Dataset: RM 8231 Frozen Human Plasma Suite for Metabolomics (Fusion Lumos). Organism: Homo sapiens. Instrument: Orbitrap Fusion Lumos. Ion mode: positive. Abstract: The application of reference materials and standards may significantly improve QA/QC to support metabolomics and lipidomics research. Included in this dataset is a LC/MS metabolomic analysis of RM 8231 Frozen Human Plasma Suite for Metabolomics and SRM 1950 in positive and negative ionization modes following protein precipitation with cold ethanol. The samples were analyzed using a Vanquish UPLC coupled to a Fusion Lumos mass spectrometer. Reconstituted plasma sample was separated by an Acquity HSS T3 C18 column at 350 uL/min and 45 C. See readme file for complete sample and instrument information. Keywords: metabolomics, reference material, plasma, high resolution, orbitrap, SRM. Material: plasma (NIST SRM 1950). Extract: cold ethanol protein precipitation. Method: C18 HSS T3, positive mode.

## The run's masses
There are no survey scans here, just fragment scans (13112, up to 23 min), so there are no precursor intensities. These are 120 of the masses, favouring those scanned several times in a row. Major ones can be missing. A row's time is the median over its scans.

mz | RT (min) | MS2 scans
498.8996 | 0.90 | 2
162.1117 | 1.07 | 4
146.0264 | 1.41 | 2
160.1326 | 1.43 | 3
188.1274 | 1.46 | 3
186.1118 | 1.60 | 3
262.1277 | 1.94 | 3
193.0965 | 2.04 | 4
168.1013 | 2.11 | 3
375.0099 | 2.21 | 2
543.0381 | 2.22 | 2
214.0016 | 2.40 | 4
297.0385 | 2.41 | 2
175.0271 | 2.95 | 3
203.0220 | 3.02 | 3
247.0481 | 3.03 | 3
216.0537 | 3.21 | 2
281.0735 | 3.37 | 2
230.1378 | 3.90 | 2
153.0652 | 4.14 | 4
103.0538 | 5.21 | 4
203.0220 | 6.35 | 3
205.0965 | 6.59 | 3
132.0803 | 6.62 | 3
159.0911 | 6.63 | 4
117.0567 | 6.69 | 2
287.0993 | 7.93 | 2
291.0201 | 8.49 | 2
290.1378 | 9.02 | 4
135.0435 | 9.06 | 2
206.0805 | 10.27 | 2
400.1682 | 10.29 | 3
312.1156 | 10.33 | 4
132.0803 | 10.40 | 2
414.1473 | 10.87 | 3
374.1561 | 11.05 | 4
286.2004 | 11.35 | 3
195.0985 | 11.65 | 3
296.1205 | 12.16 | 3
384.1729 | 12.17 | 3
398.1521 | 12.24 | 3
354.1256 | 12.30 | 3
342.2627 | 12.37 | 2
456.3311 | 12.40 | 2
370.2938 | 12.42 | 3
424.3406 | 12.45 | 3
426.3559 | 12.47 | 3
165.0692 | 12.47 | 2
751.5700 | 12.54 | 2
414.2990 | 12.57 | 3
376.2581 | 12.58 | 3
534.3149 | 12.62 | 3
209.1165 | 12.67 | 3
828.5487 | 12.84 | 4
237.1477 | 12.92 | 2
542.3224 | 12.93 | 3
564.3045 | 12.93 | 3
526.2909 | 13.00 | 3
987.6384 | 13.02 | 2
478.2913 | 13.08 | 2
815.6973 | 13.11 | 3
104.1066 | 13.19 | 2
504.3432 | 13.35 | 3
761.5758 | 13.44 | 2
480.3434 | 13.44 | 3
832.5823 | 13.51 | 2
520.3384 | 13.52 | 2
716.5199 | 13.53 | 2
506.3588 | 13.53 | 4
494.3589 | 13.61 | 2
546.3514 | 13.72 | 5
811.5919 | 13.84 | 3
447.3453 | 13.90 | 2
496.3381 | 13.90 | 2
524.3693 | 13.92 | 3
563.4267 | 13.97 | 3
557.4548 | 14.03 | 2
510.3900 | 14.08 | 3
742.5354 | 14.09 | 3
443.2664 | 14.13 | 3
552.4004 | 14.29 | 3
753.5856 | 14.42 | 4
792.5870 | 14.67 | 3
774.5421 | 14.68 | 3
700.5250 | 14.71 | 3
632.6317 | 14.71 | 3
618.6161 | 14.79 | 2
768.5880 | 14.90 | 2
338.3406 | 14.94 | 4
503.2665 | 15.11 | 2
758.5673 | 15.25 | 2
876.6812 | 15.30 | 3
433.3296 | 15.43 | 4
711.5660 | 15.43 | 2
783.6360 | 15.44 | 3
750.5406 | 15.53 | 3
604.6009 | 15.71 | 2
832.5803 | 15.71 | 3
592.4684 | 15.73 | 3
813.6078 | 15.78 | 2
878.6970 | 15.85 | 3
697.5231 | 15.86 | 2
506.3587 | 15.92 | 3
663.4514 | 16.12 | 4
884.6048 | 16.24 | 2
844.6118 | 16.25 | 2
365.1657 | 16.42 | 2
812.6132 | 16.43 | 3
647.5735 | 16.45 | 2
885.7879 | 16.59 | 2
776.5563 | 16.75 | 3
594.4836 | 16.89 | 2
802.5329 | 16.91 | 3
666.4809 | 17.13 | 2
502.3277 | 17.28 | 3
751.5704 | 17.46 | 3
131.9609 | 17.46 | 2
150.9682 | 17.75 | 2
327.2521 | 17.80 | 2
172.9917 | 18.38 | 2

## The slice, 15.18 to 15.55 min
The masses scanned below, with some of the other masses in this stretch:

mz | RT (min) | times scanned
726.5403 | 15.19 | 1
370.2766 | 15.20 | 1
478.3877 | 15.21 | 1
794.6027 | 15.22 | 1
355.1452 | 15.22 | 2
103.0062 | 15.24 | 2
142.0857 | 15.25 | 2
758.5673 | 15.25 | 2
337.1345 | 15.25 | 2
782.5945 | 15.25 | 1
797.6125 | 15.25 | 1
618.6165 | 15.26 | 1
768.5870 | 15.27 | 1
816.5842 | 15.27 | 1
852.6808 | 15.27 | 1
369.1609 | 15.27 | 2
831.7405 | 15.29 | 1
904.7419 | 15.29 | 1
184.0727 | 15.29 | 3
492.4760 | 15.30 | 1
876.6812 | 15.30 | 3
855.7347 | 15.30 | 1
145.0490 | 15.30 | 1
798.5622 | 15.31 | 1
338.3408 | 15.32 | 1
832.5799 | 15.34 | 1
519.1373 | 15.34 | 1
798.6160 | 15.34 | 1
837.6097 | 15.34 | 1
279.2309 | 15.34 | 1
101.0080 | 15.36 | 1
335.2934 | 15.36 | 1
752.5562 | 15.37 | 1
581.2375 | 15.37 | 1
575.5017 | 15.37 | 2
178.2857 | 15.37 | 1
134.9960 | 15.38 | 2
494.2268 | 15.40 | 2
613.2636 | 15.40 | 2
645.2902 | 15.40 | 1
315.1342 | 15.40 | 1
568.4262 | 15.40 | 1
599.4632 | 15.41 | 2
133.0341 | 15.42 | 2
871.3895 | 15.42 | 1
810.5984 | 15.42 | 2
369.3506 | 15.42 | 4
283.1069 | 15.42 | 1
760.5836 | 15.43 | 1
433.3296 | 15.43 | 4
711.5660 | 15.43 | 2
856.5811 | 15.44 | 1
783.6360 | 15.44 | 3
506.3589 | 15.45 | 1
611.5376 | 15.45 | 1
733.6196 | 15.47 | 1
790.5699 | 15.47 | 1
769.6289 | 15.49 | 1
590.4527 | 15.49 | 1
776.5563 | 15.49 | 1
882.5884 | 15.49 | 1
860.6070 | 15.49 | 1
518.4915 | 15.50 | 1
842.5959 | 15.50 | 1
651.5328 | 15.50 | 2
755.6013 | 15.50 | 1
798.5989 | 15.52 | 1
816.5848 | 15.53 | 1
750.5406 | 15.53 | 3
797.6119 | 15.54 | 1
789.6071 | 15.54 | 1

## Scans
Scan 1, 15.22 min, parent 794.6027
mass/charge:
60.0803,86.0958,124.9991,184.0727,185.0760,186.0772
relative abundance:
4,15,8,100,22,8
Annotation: Lipid: PC O-38:5 (C46H84NO7P, [M+H]+). Sum composition; the individual chains are not resolved.
Peak formulas, by exact mass:
- m/z 86.0958 C5H12N+
- m/z 124.9991 C2H6O4P+
- m/z 184.0727 C5H15NO4P+

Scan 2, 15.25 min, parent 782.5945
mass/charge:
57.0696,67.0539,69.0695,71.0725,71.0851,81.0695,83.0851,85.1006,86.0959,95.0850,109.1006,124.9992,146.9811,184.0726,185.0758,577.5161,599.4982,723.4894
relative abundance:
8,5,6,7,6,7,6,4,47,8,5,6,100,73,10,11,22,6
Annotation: By mass alone: 95.0850 C7H11+, 86.0959 C5H12N+, 83.0851 C6H11+, 81.0695 C6H9+, 71.0851 C5H11+, 69.0695 C5H9+, 57.0696 C4H9+. No confident formula. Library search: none.

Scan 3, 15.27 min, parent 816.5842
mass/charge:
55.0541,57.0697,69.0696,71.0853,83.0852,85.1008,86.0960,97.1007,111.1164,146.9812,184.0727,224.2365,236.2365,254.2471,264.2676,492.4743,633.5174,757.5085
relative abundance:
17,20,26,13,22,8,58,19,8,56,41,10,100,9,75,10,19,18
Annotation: Comes out with scan 1, and the two masses fit one molecule, C46H84NO7P, as [M+H]+ there and [M+Na]+ here. Probably PC O-38:5, C46H84NO7P, as [M+Na]+. This ion alone may not settle the call. (p = 0.83).
Peak formulas, by exact mass:
- m/z 55.0541 C4H7+
- m/z 57.0697 C4H9+
- m/z 69.0696 C5H9+
- m/z 71.0853 C5H11+
- m/z 83.0852 C6H11+
- m/z 85.1008 C6H13+
- m/z 86.0960 C5H12N+
- m/z 97.1007 C7H13+
- m/z 111.1164 C8H15+
- m/z 146.9812 C2H5NaO4P+
- m/z 224.2365 C15H30N+
- m/z 236.2365 C16H30N+
- m/z 264.2676 C18H34N+
- m/z 492.4743 C32H62NO2+
- m/z 757.5085 C43H75NaO7P+

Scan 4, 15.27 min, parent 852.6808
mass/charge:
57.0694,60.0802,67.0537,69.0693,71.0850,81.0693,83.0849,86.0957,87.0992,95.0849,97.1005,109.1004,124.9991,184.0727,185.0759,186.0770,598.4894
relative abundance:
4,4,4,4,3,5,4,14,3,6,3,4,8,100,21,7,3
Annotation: [M+H]+ of PC O-42:4, C50H94NO7P (rule-based lipid annotation). Only the total of carbons and double bonds is known.
Peak formulas, by exact mass:
- m/z 57.0694 C4H9+
- m/z 81.0693 C6H9+
- m/z 86.0957 C5H12N+
- m/z 95.0849 C7H11+
- m/z 124.9991 C2H6O4P+
- m/z 184.0727 C5H15NO4P+

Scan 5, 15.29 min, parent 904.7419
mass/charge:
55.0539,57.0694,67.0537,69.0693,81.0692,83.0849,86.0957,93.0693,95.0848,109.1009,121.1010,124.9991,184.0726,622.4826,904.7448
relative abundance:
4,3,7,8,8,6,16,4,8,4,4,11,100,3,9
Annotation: By mass alone: 95.0848 C7H11+, 86.0957 C5H12N+, 83.0849 C6H11+, 81.0692 C6H9+, 69.0693 C5H9+, 67.0537 C5H7+. No confident formula. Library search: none.

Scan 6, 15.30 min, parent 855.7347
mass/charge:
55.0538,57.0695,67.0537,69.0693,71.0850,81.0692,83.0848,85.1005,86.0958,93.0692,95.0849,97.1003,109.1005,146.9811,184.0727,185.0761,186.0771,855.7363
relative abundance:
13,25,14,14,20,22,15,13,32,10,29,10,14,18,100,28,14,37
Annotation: By mass alone: 109.1005 C8H13+, 97.1003 C7H13+, 95.0849 C7H11+, 93.0692 C7H9+, 86.0958 C5H12N+, 85.1005 C6H13+, 83.0848 C6H11+, 81.0692 C6H9+, 71.0850 C5H11+, 69.0693 C5H9+, 67.0537 C5H7+, 57.0695 C4H9+, 55.0538 C4H7+. No confident formula. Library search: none.

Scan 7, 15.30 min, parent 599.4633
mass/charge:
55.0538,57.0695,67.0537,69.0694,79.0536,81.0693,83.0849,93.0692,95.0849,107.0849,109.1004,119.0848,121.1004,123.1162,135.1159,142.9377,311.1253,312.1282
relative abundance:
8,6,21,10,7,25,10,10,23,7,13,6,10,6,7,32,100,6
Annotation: Best ion formula, uncertain: C36H64NaO5+. A better scan would help confirm this.

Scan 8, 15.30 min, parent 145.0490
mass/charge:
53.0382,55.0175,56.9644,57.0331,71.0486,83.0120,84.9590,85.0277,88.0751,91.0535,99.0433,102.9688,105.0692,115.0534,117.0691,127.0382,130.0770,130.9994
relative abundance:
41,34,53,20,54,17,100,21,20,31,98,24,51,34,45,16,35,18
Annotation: Ion formula C6H9O4+; adduct and structure open. Much of the strong signal is not assigned to this ion.

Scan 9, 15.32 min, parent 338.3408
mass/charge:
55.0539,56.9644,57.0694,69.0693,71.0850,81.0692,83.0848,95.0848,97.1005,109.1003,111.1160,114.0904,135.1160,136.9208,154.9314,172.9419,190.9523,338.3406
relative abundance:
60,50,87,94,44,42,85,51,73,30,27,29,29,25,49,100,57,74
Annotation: Ion formula C22H44NO+; adduct and structure open. (p = 1.00).
Peak formulas, by exact mass:
- m/z 55.0539 C4H7+
- m/z 57.0694 C4H9+
- m/z 69.0693 C5H9+
- m/z 71.0850 C5H11+
- m/z 81.0692 C6H9+
- m/z 83.0848 C6H11+
- m/z 95.0848 C7H11+
- m/z 97.1005 C7H13+
- m/z 109.1003 C8H13+
- m/z 111.1160 C8H15+
- m/z 114.0904 C6H12NO+
- m/z 135.1160 C10H15+
- m/z 338.3406 precursor

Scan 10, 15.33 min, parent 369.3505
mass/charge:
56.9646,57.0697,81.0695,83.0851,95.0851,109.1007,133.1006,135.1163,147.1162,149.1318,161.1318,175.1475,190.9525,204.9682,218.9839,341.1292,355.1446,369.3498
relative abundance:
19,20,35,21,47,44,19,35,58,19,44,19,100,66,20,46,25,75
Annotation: Ion formula C27H45+; adduct and structure open. (p = 0.93). Likely class: Steroids and steroid derivatives.
Peak formulas, by exact mass:
- m/z 57.0697 C4H9+
- m/z 81.0695 C6H9+
- m/z 83.0851 C6H11+
- m/z 95.0851 C7H11+
- m/z 109.1007 C8H13+
- m/z 133.1006 C10H13+
- m/z 135.1163 C10H15+
- m/z 147.1162 C11H15+
- m/z 149.1318 C11H17+
- m/z 161.1318 C12H17+
- m/z 175.1475 C13H19+
- m/z 369.3498 precursor

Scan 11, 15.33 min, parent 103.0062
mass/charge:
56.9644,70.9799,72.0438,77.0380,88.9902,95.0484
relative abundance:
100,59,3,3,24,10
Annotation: Probably not a sample metabolite as such: calcium adduct ion, CaC2H7O2+. (p = 0.65)

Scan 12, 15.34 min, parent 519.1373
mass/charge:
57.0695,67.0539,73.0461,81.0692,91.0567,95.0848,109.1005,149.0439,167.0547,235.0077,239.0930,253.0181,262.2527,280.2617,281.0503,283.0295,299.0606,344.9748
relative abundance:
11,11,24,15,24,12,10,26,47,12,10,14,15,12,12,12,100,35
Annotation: By mass alone: 109.1005 C8H13+, 95.0848 C7H11+, 81.0692 C6H9+, 67.0539 C5H7+, 57.0695 C4H9+. No confident formula. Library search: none.

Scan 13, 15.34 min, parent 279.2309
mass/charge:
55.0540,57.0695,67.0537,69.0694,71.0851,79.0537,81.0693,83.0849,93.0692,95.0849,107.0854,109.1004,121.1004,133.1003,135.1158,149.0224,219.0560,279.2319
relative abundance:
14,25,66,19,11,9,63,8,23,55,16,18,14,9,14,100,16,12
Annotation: Ion formula C18H31O2+; adduct and structure open. (p = 1.00). Likely class: Fatty Acyls.
Peak formulas, by exact mass:
- m/z 55.0540 C4H7+
- m/z 57.0695 C4H9+
- m/z 67.0537 C5H7+
- m/z 69.0694 C5H9+
- m/z 71.0851 C5H11+
- m/z 79.0537 C6H7+
- m/z 81.0693 C6H9+
- m/z 83.0849 C6H11+
- m/z 93.0692 C7H9+
- m/z 95.0849 C7H11+
- m/z 107.0854 C8H11+
- m/z 109.1004 C8H13+
- m/z 121.1004 C9H13+
- m/z 133.1003 C10H13+
- m/z 135.1158 C10H15+
- m/z 279.2319 precursor

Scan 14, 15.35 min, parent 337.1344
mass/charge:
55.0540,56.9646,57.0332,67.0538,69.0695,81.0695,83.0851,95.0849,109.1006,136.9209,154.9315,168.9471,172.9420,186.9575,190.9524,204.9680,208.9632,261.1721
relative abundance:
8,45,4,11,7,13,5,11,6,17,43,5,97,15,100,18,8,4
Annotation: By mass alone: 109.1006 C8H13+, 95.0849 C7H11+, 81.0695 C6H9+, 69.0695 C5H9+, 67.0538 C5H7+, 55.0540 C4H7+. No confident formula. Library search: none.

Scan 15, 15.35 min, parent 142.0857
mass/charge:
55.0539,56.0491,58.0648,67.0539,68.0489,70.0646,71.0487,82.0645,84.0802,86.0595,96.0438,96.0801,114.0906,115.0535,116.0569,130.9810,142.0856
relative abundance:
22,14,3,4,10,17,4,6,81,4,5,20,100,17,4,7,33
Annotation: Likely formula C7H11NO2 ([M+H]+, ion C7H12NO2+). (p = 0.86).
Candidates for C7H11NO2 [M+H]+, with the chance of each:
- 3,5,6,7,8,8a-hexahydro-[1,3]oxazolo[3,4-a]pyridin-1-one, O=C1OCN2CCCCC12 0.19
- 4-prop-2-enylmorpholin-3-one, C=CCN1CCOCC1=O 0.12
- 6,7,8,8a-tetrahydro-1H-pyrrolo[2,1-c][1,4]oxazin-4-one, O=C1COCC2CCCN12 0.09
- something else 0.60
Peak formulas, by exact mass:
- m/z 55.0539 C4H7+
- m/z 56.0491 C3H6N+
- m/z 67.0539 C5H7+
- m/z 68.0489 C4H6N+
- m/z 70.0646 C4H8N+
- m/z 71.0487 C4H7O+
- m/z 82.0645 C5H8N+
- m/z 84.0802 C5H10N+
- m/z 86.0595 C4H8NO+
- m/z 96.0438 C5H6NO+
- m/z 96.0801 C6H10N+
- m/z 114.0906 C6H12NO+
- m/z 142.0856 precursor

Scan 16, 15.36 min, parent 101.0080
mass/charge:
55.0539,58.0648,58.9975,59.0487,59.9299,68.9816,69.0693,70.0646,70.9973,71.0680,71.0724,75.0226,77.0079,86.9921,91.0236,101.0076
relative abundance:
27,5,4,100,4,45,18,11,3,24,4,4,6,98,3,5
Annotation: Probably not a sample metabolite as such: magnesium adduct ion, MgC2H5O3+. (p = 0.97)

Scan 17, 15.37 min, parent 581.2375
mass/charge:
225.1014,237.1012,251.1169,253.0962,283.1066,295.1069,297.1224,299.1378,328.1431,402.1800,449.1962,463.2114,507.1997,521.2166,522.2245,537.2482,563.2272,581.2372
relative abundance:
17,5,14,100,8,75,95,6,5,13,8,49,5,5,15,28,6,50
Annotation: Likely formula C33H32N4O6 ([M+H]+, ion C33H33N4O6+).

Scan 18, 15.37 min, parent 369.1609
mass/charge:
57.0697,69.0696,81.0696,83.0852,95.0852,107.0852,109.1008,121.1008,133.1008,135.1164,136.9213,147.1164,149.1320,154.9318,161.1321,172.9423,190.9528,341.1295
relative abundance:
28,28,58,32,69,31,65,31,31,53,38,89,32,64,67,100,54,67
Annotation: Mass differences fit C2H4 to 341.1295. By mass alone: 135.1164 C10H15+, 133.1008 C10H13+, 121.1008 C9H13+, 109.1008 C8H13+, 107.0852 C8H11+, 95.0852 C7H11+, 83.0852 C6H11+, 81.0696 C6H9+, 69.0696 C5H9+, 57.0697 C4H9+. No confident formula. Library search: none.

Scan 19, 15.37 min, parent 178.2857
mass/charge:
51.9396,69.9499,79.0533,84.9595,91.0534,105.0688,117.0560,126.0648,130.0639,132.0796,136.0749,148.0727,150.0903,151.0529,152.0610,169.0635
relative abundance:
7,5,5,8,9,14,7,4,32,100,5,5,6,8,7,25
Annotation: No confident formula. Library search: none.

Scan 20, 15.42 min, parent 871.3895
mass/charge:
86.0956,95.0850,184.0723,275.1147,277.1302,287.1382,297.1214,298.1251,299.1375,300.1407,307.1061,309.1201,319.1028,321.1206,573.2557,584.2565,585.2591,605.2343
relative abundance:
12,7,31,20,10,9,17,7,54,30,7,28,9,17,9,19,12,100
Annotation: By mass alone: 95.0850 C7H11+, 86.0956 C5H12N+. No confident formula. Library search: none.

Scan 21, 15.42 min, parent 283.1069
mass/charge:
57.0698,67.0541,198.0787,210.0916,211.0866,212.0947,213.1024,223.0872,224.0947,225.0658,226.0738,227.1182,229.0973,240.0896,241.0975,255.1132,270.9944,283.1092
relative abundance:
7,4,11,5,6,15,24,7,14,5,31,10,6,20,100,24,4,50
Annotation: Best ion formula, uncertain: C16H15N2O3+. The call may need more than this one scan.

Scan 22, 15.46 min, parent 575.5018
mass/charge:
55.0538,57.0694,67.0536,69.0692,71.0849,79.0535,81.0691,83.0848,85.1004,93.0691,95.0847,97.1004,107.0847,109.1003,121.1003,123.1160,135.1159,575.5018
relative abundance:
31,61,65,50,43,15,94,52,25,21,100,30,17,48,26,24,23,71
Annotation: Ion formula C37H67O4+; adduct and structure open. (p = 1.00). Likely class: Glycerolipids.
Peak formulas, by exact mass:
- m/z 55.0538 C4H7+
- m/z 57.0694 C4H9+
- m/z 67.0536 C5H7+
- m/z 69.0692 C5H9+
- m/z 71.0849 C5H11+
- m/z 79.0535 C6H7+
- m/z 81.0691 C6H9+
- m/z 83.0848 C6H11+
- m/z 85.1004 C6H13+
- m/z 93.0691 C7H9+
- m/z 95.0847 C7H11+
- m/z 97.1004 C7H13+
- m/z 107.0847 C8H11+
- m/z 109.1003 C8H13+
- m/z 121.1003 C9H13+
- m/z 123.1160 C9H15+
- m/z 135.1159 C10H15+
- m/z 575.5018 precursor

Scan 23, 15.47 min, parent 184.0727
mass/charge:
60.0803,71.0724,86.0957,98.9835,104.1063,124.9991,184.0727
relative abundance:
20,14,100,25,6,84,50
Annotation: Ion formula C5H15NO4P+; adduct and structure open. Possibly formed in the source. (p = 1.00).
Peak formulas, by exact mass:
- m/z 60.0803 C3H10N+
- m/z 86.0957 C5H12N+
- m/z 98.9835 H4O4P+
- m/z 104.1063 C5H14NO+
- m/z 124.9991 C2H6O4P+
- m/z 184.0727 precursor

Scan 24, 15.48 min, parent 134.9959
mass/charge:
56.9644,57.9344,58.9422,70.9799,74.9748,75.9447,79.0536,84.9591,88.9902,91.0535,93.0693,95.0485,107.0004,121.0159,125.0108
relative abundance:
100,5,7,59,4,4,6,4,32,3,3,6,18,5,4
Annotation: Probably not a sample metabolite as such: calcium adduct ion, CaC2H7O4+. (p = 0.93)

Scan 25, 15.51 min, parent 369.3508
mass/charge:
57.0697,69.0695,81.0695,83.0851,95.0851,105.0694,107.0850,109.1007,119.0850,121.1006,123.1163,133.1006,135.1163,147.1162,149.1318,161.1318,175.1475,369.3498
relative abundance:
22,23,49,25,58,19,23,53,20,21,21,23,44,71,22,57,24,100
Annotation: Ion formula C27H45+; adduct and structure open. (p = 1.00).
Peak formulas, by exact mass:
- m/z 57.0697 C4H9+
- m/z 69.0695 C5H9+
- m/z 81.0695 C6H9+
- m/z 83.0851 C6H11+
- m/z 95.0851 C7H11+
- m/z 105.0694 C8H9+
- m/z 107.0850 C8H11+
- m/z 109.1007 C8H13+
- m/z 119.0850 C9H11+
- m/z 121.1006 C9H13+
- m/z 123.1163 C9H15+
- m/z 133.1006 C10H13+
- m/z 135.1163 C10H15+
- m/z 147.1162 C11H15+
- m/z 149.1318 C11H17+
- m/z 161.1318 C12H17+
- m/z 175.1475 C13H19+
- m/z 369.3498 precursor

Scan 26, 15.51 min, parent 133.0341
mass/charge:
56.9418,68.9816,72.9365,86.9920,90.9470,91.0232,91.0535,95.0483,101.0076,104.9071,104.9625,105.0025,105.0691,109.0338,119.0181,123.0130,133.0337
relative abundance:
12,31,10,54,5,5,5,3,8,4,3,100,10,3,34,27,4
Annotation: Probably not a sample metabolite as such: magnesium adduct ion, MgC3H9O4+. (p = 0.97)

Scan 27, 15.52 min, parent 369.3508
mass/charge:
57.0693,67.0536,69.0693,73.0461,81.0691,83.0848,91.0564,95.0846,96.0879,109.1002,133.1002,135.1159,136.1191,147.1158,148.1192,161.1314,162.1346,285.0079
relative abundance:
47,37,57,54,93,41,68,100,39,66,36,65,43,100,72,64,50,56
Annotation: Formula only (level 4): ion C27H45+; adduct uncertain.
Peak formulas, by exact mass:
- m/z 57.0693 C4H9+
- m/z 67.0536 C5H7+
- m/z 69.0693 C5H9+
- m/z 81.0691 C6H9+
- m/z 83.0848 C6H11+
- m/z 95.0846 C7H11+
- m/z 109.1002 C8H13+
- m/z 133.1002 C10H13+
- m/z 135.1159 C10H15+
- m/z 147.1158 C11H15+
- m/z 161.1314 C12H17+

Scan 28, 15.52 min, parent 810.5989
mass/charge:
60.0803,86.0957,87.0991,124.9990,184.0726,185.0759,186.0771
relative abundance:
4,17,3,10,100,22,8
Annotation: Level 3: PC 38:4 | C46H84NO8P | [M+H]+.
Peak formulas, by exact mass:
- m/z 86.0957 C5H12N+
- m/z 124.9990 C2H6O4P+
- m/z 184.0726 C5H15NO4P+

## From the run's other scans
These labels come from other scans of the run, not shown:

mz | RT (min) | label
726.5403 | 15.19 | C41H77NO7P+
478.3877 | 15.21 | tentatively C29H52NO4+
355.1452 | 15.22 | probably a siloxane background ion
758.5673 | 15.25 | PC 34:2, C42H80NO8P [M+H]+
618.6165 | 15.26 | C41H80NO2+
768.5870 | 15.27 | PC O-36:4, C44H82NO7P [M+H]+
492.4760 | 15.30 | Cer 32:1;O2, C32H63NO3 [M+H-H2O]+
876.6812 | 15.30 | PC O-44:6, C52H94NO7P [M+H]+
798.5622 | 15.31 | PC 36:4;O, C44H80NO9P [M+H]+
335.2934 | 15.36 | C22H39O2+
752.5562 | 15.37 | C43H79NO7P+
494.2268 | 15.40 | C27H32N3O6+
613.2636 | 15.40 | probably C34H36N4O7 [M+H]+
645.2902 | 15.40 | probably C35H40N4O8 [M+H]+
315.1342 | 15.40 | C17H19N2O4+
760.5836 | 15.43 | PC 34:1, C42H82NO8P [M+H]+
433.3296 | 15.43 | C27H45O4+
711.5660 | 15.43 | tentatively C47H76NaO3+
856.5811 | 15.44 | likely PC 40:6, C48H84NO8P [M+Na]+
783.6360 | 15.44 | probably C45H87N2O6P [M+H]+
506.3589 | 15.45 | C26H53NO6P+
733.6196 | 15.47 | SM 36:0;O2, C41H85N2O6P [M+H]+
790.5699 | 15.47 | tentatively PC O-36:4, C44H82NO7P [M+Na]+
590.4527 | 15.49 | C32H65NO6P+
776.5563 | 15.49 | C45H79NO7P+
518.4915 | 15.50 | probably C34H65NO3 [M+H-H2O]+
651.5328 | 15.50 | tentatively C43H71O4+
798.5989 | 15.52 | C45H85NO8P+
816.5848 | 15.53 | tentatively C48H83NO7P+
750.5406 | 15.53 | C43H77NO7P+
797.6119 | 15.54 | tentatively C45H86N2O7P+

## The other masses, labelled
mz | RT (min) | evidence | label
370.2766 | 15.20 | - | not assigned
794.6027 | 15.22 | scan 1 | PC O-38:5, C46H84NO7P [M+H]+
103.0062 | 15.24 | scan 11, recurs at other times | probably a calcium adduct ion (perhaps background, or a peak's tail)
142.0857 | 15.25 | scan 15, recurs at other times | probably C7H11NO2 [M+H]+ (perhaps background, or a peak's tail)
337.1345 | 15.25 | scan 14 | not assigned
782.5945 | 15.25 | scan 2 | not assigned
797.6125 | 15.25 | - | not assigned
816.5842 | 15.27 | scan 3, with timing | probably [M+Na]+ of the molecule that gives 794.6027 (PC O-38:5)
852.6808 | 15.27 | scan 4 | PC O-42:4, C50H94NO7P [M+H]+
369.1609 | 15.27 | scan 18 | not assigned
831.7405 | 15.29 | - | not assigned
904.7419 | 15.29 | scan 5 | not assigned
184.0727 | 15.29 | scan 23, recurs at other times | C5H15NO4P+ (perhaps background, or a peak's tail)
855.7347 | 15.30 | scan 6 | not assigned
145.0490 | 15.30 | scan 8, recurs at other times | probably C6H9O4+ (the spectrum may be mixed) (perhaps background, or a peak's tail)
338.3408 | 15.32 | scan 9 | C22H44NO+
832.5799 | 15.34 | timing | probably [M+Na]+ of the molecule that gives 810.5984 (PC 38:4)
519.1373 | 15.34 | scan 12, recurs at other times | not assigned (perhaps background, or a peak's tail)
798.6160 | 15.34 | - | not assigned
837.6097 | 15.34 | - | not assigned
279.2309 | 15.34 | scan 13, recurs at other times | C18H31O2+ (perhaps background, or a peak's tail)
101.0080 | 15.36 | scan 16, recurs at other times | probably a magnesium adduct ion (perhaps background, or a peak's tail)
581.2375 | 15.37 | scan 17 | probably C33H32N4O6 [M+H]+
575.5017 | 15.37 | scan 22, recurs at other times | C37H67O4+ (perhaps background, or a peak's tail)
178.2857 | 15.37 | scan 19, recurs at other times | not assigned (perhaps background, or a peak's tail)
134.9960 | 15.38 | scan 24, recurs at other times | probably a calcium adduct ion (perhaps background, or a peak's tail)
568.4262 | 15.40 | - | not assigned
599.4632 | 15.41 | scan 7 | tentatively C36H64NaO5+
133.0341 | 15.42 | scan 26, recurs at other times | probably a magnesium adduct ion (perhaps background, or a peak's tail)
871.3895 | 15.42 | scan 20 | not assigned
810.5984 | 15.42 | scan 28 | PC 38:4, C46H84NO8P [M+H]+
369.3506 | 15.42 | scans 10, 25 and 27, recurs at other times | C27H45+ (perhaps background, or a peak's tail)
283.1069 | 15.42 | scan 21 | tentatively C16H15N2O3+
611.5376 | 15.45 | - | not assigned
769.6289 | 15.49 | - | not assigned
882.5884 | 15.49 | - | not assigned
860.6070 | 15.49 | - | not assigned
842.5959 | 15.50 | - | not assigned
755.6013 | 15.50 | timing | probably [M+Na]+ of the molecule that gives 733.6196 (SM 36:0;O2)
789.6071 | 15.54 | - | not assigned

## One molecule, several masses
- At 15.22 min, 2 masses probably come from one molecule, PC O-38:5 (C46H84NO7P): 794.6027 [M+H]+ and 816.5842 [M+Na]+.
- At 15.42 min, 2 masses probably come from one molecule, PC 38:4 (C46H84NO8P): 810.5984 [M+H]+ and 832.5799 [M+Na]+.
- At 15.47 min, 2 masses probably come from one molecule, SM 36:0;O2 (C41H85N2O6P): 733.6196 [M+H]+ and 755.6013 [M+Na]+.